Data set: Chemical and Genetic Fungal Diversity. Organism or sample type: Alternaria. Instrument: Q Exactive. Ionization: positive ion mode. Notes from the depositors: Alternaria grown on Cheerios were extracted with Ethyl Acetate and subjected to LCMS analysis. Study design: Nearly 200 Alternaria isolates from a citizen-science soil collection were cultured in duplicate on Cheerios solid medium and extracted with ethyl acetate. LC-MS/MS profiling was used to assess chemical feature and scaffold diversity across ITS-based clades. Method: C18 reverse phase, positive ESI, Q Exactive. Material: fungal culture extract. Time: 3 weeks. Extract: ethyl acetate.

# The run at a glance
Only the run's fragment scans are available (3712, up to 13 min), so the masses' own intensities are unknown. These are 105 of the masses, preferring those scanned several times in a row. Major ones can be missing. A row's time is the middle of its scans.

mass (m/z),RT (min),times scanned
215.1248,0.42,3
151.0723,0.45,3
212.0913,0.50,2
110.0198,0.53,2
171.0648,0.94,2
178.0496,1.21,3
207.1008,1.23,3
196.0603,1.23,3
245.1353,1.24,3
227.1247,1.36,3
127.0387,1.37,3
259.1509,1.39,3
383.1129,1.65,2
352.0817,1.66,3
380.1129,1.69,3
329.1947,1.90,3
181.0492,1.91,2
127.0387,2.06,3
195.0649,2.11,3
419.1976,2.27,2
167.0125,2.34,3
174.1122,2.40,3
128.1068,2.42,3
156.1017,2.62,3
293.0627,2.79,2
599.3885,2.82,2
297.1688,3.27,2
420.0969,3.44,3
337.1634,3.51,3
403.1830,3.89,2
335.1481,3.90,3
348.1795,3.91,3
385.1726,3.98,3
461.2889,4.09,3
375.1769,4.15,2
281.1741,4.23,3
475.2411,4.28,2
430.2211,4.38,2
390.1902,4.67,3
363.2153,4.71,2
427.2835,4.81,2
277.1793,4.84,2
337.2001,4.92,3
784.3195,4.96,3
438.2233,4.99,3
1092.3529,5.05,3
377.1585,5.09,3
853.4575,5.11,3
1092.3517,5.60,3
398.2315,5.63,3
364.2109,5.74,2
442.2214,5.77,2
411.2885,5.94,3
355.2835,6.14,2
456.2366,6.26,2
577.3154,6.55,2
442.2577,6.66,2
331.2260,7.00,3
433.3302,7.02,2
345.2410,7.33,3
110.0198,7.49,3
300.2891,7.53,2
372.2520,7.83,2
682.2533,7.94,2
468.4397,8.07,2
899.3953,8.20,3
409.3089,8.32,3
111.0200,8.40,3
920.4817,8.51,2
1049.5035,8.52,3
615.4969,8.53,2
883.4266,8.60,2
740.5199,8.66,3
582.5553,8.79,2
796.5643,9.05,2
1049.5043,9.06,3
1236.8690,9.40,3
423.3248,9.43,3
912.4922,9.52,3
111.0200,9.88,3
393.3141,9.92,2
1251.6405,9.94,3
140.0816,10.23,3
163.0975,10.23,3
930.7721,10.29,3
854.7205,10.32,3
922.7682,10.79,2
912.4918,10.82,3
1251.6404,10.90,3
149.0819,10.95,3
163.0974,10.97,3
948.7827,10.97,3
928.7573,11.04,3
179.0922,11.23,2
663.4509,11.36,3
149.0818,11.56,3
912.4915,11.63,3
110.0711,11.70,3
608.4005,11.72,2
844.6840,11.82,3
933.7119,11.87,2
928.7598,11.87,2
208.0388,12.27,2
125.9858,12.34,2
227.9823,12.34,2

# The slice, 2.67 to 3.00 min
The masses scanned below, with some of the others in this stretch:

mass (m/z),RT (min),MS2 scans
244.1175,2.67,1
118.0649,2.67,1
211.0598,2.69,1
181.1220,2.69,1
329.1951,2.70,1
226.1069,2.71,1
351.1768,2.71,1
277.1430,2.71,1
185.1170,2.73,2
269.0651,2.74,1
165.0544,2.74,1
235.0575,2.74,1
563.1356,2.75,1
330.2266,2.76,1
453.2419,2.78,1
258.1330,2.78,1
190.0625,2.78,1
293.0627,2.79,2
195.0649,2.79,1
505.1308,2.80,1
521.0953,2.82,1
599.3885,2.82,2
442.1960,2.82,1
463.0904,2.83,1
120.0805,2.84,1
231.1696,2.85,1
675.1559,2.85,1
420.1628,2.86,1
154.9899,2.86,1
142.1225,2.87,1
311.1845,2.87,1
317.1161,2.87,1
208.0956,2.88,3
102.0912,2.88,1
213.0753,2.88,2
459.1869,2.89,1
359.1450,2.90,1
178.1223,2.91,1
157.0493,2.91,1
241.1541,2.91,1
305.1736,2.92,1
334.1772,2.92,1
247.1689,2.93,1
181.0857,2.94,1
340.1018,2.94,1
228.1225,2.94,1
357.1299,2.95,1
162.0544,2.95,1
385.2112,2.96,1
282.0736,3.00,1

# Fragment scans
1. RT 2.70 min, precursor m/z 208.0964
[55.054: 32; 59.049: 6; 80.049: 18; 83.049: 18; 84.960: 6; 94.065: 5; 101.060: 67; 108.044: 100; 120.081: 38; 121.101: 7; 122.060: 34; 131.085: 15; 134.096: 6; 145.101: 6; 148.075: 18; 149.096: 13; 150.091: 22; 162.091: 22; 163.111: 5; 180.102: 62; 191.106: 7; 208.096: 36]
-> The ion is C11H14NO3+.
Assigned peaks:
- 55.054 C4H7+ (loss of C7H7NO3)
- 59.049 C3H7O+ (loss of C8H7NO2)
- 80.049 C5H6N+ (loss of C6H8O3)
- 83.049 C5H7O+ (loss of C6H7NO2)
- 94.065 C6H8N+ (loss of C5H6O3)
- 101.060 C5H9O2+ (loss of C6H5NO)
- 108.044 C6H6NO+ (loss of C5H8O2)
- 120.081 C8H10N+ (loss of C3H4O3)
- 121.101 C9H13+ (loss of C2HNO3)
- 122.060 C7H8NO+ (loss of C4H6O2)
- 131.085 C10H11+ (loss of CH3NO3)
- 134.096 C9H12N+ (loss of C2H2O3)
- 148.075 C9H10NO+ (loss of C2H4O2)
- 149.096 C10H13O+ (loss of CHNO2)
- 150.091 C9H12NO+ (loss of C2H2O2)
- 162.091 C10H12NO+ (loss of CH2O2)
- 180.102 C10H14NO2+ (loss of CO)
- 208.096 C11H14NO3+ precursor

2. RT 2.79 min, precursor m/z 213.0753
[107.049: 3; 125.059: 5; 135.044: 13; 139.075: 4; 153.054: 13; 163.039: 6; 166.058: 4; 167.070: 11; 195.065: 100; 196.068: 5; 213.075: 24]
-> The ion is C10H13O5+.
Assigned peaks:
- 125.059 C7H9O2+ (loss of C3H4O3)
- 135.044 C8H7O2+ (loss of C2H6O3)
- 139.075 C8H11O2+ (loss of C2H2O3)
- 153.054 C8H9O3+ (loss of C2H4O2)
- 163.039 C9H7O3+
- 167.070 C9H11O3+ (loss of CH2O2)
- 195.065 C10H11O4+ (loss of H2O)
- 213.075 C10H13O5+ precursor

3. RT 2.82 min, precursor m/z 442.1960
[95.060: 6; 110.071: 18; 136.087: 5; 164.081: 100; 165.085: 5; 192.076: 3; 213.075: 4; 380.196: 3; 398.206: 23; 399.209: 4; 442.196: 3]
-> C23H28N3O6+; most likely C23H27N3O6 as [M+H]+. No structure assigned.
Assigned peaks:
- 95.060 C5H7N2+
- 110.071 C5H8N3+
- 136.087 C7H10N3+
- 164.081 C8H10N3O+
- 398.206 C22H28N3O4+ (loss of CO2)
- 442.196 C23H28N3O6+ precursor

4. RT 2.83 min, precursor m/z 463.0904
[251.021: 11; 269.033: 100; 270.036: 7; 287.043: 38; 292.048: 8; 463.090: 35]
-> Ranked ion formulas (unconfirmed): C19H19N4O8S+ 0.27.

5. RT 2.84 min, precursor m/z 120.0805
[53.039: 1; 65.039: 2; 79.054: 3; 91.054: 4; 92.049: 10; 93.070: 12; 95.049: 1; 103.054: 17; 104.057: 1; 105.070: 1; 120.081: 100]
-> The ion is C8H10N+. Possibly formed in the source.
Assigned peaks:
- 65.039 C5H5+ (loss of C3H5N)
- 79.054 C6H7+ (loss of C2H3N)
- 91.054 C7H7+ (loss of CH3N)
- 92.049 C6H6N+ (loss of C2H4)
- 93.070 C7H9+ (loss of HCN)
- 103.054 C8H7+ (loss of NH3)
- 120.081 C8H10N+ precursor

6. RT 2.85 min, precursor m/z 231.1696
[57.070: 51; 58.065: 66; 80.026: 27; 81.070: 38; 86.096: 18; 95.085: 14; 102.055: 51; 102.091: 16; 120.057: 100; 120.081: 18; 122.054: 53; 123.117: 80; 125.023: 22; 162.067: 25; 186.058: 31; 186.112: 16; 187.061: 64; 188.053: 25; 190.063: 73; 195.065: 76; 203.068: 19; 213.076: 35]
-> C11H23N2O3+; most likely C11H19NO3 as [M+NH4]+. No structure assigned.
Assigned peaks:
- 57.070 C4H9+ (loss of C7H14N2O3)
- 58.065 C3H8N+ (loss of C8H15NO3)
- 80.026 C5H4O+•
- 81.070 C6H9+ (loss of C5H14N2O3)
- 86.096 C5H12N+ (loss of C6H11NO3)
- 95.085 C7H11+ (loss of C4H12N2O3)
- 102.055 C4H8NO2+ (loss of C7H15NO)
- 102.091 C5H12NO+ (loss of C6H11NO2)
- 120.057 C8H8O+•
- 120.081 C8H10N+
- 123.117 C9H15+ (loss of C2H8N2O3)
- 125.023 C6H5O3+
- 186.112 C9H16NO3+ (loss of C2H7N)

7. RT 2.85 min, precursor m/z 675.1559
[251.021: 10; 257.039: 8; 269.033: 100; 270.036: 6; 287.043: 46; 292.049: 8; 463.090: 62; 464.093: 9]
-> Ranked ion formulas (unconfirmed): C26H36NaO17S+ 0.33.

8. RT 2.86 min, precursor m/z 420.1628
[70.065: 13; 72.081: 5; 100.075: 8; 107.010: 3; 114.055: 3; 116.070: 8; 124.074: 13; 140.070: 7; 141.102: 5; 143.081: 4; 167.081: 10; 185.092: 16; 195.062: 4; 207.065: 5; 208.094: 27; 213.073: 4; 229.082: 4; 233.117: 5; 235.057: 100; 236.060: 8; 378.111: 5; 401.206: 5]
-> Low-mass fragments fit 167.081 C8H11N2O2+, 141.102 C7H13N2O+, 140.070 C7H10NO2+, 116.070 C5H10NO2+, 100.075 C5H10NO+, 72.081 C4H10N+, 70.065 C4H8N+.

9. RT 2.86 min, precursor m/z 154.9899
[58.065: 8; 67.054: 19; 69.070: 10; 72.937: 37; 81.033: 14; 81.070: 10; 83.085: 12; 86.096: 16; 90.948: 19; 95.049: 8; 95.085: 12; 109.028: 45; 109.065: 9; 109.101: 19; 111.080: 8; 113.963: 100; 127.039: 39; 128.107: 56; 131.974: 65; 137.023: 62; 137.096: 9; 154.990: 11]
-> Reads as iron adduct ion (FeC4H7N2O+).

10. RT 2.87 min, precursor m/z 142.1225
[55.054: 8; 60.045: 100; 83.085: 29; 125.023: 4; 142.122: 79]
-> C8H16NO+; most likely C8H15NO as [M+H]+. No structure assigned.
Assigned peaks:
- 55.054 C4H7+ (loss of C4H9NO)
- 60.045 C2H6NO+ (loss of C6H10)
- 83.085 C6H11+ (loss of C2H5NO)
- 142.122 C8H16NO+ precursor
Structure candidates for C8H15NO [M+H]+, most likely first:
- 47% N-Cyclohexylacetamide, CC(=O)NC1CCCCC1
- 53% other

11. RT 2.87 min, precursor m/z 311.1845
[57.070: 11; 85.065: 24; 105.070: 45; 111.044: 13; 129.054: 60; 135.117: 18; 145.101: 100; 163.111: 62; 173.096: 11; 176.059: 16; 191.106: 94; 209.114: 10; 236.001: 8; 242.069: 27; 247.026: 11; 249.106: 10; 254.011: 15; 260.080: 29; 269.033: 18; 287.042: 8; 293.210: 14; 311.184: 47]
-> The ion is C17H27O5+.
Assigned peaks:
- 57.070 C4H9+
- 85.065 C5H9O+
- 105.070 C8H9+
- 111.044 C6H7O2+
- 129.054 C6H9O3+ (loss of C11H18O2)
- 135.117 C10H15+ (loss of C7H12O5)
- 145.101 C11H13+ (loss of C6H14O5)
- 163.111 C11H15O+ (loss of C6H12O4)
- 191.106 C12H15O2+ (loss of C5H12O3)
- 311.184 C17H27O5+ precursor

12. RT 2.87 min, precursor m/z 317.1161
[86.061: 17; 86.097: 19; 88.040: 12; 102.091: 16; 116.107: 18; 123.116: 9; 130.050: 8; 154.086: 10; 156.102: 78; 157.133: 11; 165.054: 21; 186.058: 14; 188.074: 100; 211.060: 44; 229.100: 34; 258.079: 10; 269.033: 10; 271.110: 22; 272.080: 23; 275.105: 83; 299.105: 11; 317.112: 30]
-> C13H21N2O5S+; most likely C13H20N2O5S as [M+H]+. No structure assigned. Likely class: Carboxylic acids and derivatives.
Assigned peaks:
- 102.091 C5H12NO+
- 116.107 C6H14NO+
- 123.116 C9H15+ (loss of C4H6N2O5S)
- 130.050 C5H8NO3+ (loss of C8H13NO2S)
- 154.086 C8H12NO2+ (loss of C5H9NO3S)
- 156.102 C8H14NO2+ (loss of C5H7NO3S)
- 157.133 C8H17N2O+ (loss of C5H4O4S)
- 165.054 C9H9O3+ (loss of C4H12N2O2S)
- 186.058 C8H12NO2S+ (loss of C5H9NO3)
- 188.074 C8H14NO2S+ (loss of C5H7NO3)
- 211.060 C10H11O5+ (loss of C3H10N2S)
- 229.100 C10H17N2O2S+ (loss of C3H4O3)
- 258.079 C11H16NO4S+ (loss of C2H5NO)
- 271.110 C12H19N2O3S+ (loss of CH2O2)
- 275.105 C11H19N2O4S+ (loss of C2H2O)
- 299.105 C13H19N2O4S+ (loss of H2O)

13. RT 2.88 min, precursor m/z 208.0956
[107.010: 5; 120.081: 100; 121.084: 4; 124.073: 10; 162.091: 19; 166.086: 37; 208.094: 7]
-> Neutral formula C11H13NO3 ([M+H]+); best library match N-acetylphenylalanine, SMILES CC(O)=NC(Cc1ccccc1)C(=O)O. Compound class: Carboxylic acids and derivatives.
Assigned peaks:
- 120.081 C8H10N+ phenylalanine immonium
- 162.091 C10H12NO+ (loss of CH2O2)
- 166.086 C9H12NO2+ (loss of C2H2O)
- 208.094 C11H14NO3+ precursor

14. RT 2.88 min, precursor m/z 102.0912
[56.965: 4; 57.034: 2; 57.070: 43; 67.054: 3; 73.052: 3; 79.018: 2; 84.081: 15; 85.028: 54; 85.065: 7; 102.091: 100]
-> The ion is C5H12NO+.
Assigned peaks:
- 57.070 C4H9+ (loss of CH3NO)
- 67.054 C5H7+ (loss of H2O + NH3)
- 84.081 C5H10N+ (loss of H2O)
- 85.065 C5H9O+ (loss of NH3)
- 102.091 C5H12NO+ precursor

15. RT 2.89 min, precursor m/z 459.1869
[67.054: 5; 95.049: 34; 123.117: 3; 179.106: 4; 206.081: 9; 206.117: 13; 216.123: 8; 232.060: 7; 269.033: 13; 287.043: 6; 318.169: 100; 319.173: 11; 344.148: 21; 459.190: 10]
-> Losses from the precursor: C2H8NO4P to 318.169. Low-mass fragments fit 95.049 C6H7O+. Ranked ion formulas (unconfirmed): C22H27N4O7+ 0.12.

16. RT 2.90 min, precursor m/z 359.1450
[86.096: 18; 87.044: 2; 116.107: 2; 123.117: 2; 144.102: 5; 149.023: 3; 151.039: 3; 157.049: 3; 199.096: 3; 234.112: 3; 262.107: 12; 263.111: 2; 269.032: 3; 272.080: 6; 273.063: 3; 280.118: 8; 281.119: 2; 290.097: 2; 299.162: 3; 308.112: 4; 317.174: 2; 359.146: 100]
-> Low-mass fragments fit 157.049 C7H9O4+, 144.102 C7H14NO2+, 123.117 C9H15+, 116.107 C6H14NO+, 87.044 C4H7O2+, 86.096 C5H12N+. Possible markers: 86.096 (leucine or isoleucine immonium).

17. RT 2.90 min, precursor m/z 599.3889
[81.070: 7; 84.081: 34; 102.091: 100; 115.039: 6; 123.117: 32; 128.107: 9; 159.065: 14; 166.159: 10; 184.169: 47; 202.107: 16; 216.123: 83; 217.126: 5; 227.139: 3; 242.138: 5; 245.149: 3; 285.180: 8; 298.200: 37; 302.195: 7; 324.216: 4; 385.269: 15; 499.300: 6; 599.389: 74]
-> Ranked ion formulas (unconfirmed): C31H55N2O9+ 0.62. If C31H55N2O9+: peaks explained: 499.300 C25H43N2O8+, 385.269 C20H37N2O5+, 302.195 C15H28NO5+, 298.200 C16H28NO4+, 285.180 C14H25N2O4+, 242.138 C12H20NO4+, 216.123 C10H18NO4+, 202.107 C9H16NO4+, 184.169 C11H22NO+, 166.159 C11H20N+, 159.065 C7H11O4+, 128.107 C7H14NO+, 123.117 C9H15+, 115.039 C5H7O3+, 102.091 C5H12NO+, 84.081 C5H10N+, 81.070 C6H9+.

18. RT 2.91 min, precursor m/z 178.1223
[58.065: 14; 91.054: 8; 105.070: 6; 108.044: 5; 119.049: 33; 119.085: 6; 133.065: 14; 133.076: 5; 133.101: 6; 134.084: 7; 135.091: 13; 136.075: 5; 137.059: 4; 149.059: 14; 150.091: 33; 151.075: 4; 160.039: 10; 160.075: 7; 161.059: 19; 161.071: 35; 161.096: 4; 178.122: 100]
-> The ion is C11H16NO+.
Assigned peaks:
- 58.065 C3H8N+ (loss of C8H8O)
- 91.054 C7H7+ (loss of C4H9NO)
- 105.070 C8H9+ (loss of C3H7NO)
- 108.044 C6H6NO+ (loss of C5H10)
- 119.049 C8H7O+ (loss of C3H9N)
- 119.085 C9H11+ (loss of C2H5NO)
- 133.065 C9H9O+ (loss of C2H7N)
- 133.101 C10H13+ (loss of CH3NO)
- 136.075 C8H10NO+ (loss of C3H6)
- 150.091 C9H12NO+ (loss of C2H4)
- 161.096 C11H13O+ (loss of NH3)
- 178.122 C11H16NO+ precursor
Structure candidates for C11H16NO [M]+, most likely first:
- 24% (2-formylphenyl)methyl-trimethylazanium, C[N+](C)(C)Cc1ccccc1C=O
- 4% trimethyl(phenacyl)azanium, C[N+](C)(C)CC(=O)c1ccccc1
- 3% (3-formylphenyl)methyl-trimethylazanium, C[N+](C)(C)Cc1cccc(C=O)c1
- 69% other

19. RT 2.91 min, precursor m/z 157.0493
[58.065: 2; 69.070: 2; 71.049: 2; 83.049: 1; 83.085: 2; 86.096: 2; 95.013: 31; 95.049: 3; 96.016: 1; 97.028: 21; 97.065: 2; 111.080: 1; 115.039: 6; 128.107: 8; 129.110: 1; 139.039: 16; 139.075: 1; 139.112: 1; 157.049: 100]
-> The ion is C7H9O4+.
Assigned peaks:
- 69.070 C5H9+ (loss of C2O4)
- 71.049 C4H7O+ (loss of C3H2O3)
- 95.013 C5H3O2+ (loss of C2H6O2)
- 95.049 C6H7O+ (loss of CH2O3)
- 97.028 C5H5O2+ (loss of C2H4O2)
- 115.039 C5H7O3+ (loss of C2H2O)
- 139.039 C7H7O3+ (loss of H2O)
- 157.049 C7H9O4+ precursor

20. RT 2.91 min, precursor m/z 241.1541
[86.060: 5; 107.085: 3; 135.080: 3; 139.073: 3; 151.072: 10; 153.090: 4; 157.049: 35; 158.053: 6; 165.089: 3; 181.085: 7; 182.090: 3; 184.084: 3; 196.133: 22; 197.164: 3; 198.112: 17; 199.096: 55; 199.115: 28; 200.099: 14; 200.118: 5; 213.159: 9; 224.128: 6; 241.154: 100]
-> Best ion formula, uncertain: C12H21N2O3+.

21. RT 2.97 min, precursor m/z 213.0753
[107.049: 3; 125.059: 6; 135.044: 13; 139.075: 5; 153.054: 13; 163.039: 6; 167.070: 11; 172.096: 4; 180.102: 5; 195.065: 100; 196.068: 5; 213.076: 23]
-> C10H13O5+; most likely C10H12O5 as [M+H]+. No structure assigned.
Assigned peaks:
- 125.059 C7H9O2+ (loss of C3H4O3)
- 135.044 C8H7O2+ (loss of C2H6O3)
- 139.075 C8H11O2+ (loss of C2H2O3)
- 153.054 C8H9O3+ (loss of C2H4O2)
- 163.039 C9H7O3+
- 167.070 C9H11O3+ (loss of CH2O2)
- 195.065 C10H11O4+ (loss of H2O)
- 213.076 C10H13O5+ precursor

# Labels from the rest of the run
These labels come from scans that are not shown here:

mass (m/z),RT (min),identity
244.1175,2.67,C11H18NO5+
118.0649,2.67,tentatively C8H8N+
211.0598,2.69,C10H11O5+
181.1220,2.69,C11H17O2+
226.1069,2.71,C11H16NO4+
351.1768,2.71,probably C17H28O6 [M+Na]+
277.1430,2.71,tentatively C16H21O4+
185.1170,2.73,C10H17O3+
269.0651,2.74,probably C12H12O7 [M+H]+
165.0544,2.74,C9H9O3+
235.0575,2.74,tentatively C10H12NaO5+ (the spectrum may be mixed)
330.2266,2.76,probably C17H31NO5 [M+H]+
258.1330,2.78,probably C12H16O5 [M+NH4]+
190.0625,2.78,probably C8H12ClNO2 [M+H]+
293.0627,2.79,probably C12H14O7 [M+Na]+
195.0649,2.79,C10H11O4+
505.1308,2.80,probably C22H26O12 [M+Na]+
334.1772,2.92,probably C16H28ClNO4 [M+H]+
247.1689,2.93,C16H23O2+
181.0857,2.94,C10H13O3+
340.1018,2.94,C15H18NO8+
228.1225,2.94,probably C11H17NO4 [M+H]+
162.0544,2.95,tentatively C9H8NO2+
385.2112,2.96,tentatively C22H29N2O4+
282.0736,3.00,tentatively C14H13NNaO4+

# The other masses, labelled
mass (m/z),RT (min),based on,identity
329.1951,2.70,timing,probably [M+H]+ of the molecule that gives 351.1768 (C17H28O6)
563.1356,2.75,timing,probably [2M+Na]+ of the molecule that gives 293.0627 (C12H14O7)
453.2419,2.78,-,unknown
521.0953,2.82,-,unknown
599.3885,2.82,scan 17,unknown
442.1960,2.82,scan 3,probably C23H27N3O6 [M+H]+
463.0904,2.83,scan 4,unknown
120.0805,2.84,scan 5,C8H10N+
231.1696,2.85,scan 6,probably C11H19NO3 [M+NH4]+
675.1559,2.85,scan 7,unknown
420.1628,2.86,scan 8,unknown
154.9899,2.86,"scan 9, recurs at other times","probably an iron adduct ion (perhaps background, or a peak's tail)"
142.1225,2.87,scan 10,probably C8H15NO [M+H]+
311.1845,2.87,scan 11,C17H27O5+
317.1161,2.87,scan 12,probably C13H20N2O5S [M+H]+
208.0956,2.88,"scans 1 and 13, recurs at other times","putatively N-acetylphenylalanine, C11H13NO3 [M+H]+ (perhaps background, or a peak's tail)"
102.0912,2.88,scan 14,C5H12NO+
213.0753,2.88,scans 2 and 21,probably C10H12O5 [M+H]+
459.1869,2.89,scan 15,unknown
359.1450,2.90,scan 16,unknown
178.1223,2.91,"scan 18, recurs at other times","C11H16NO+ (perhaps background, or a peak's tail)"
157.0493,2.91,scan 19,C7H9O4+
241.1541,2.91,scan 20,tentatively C12H21N2O3+
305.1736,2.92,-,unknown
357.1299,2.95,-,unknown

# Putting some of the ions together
- At 2.71 min, 2 masses probably come from one molecule, C17H28O6: 351.1768 [M+Na]+ and 329.1951 [M+H]+.
- At 2.79 min, 2 masses probably come from one molecule, C12H14O7: 293.0627 [M+Na]+ and 563.1356 [2M+Na]+.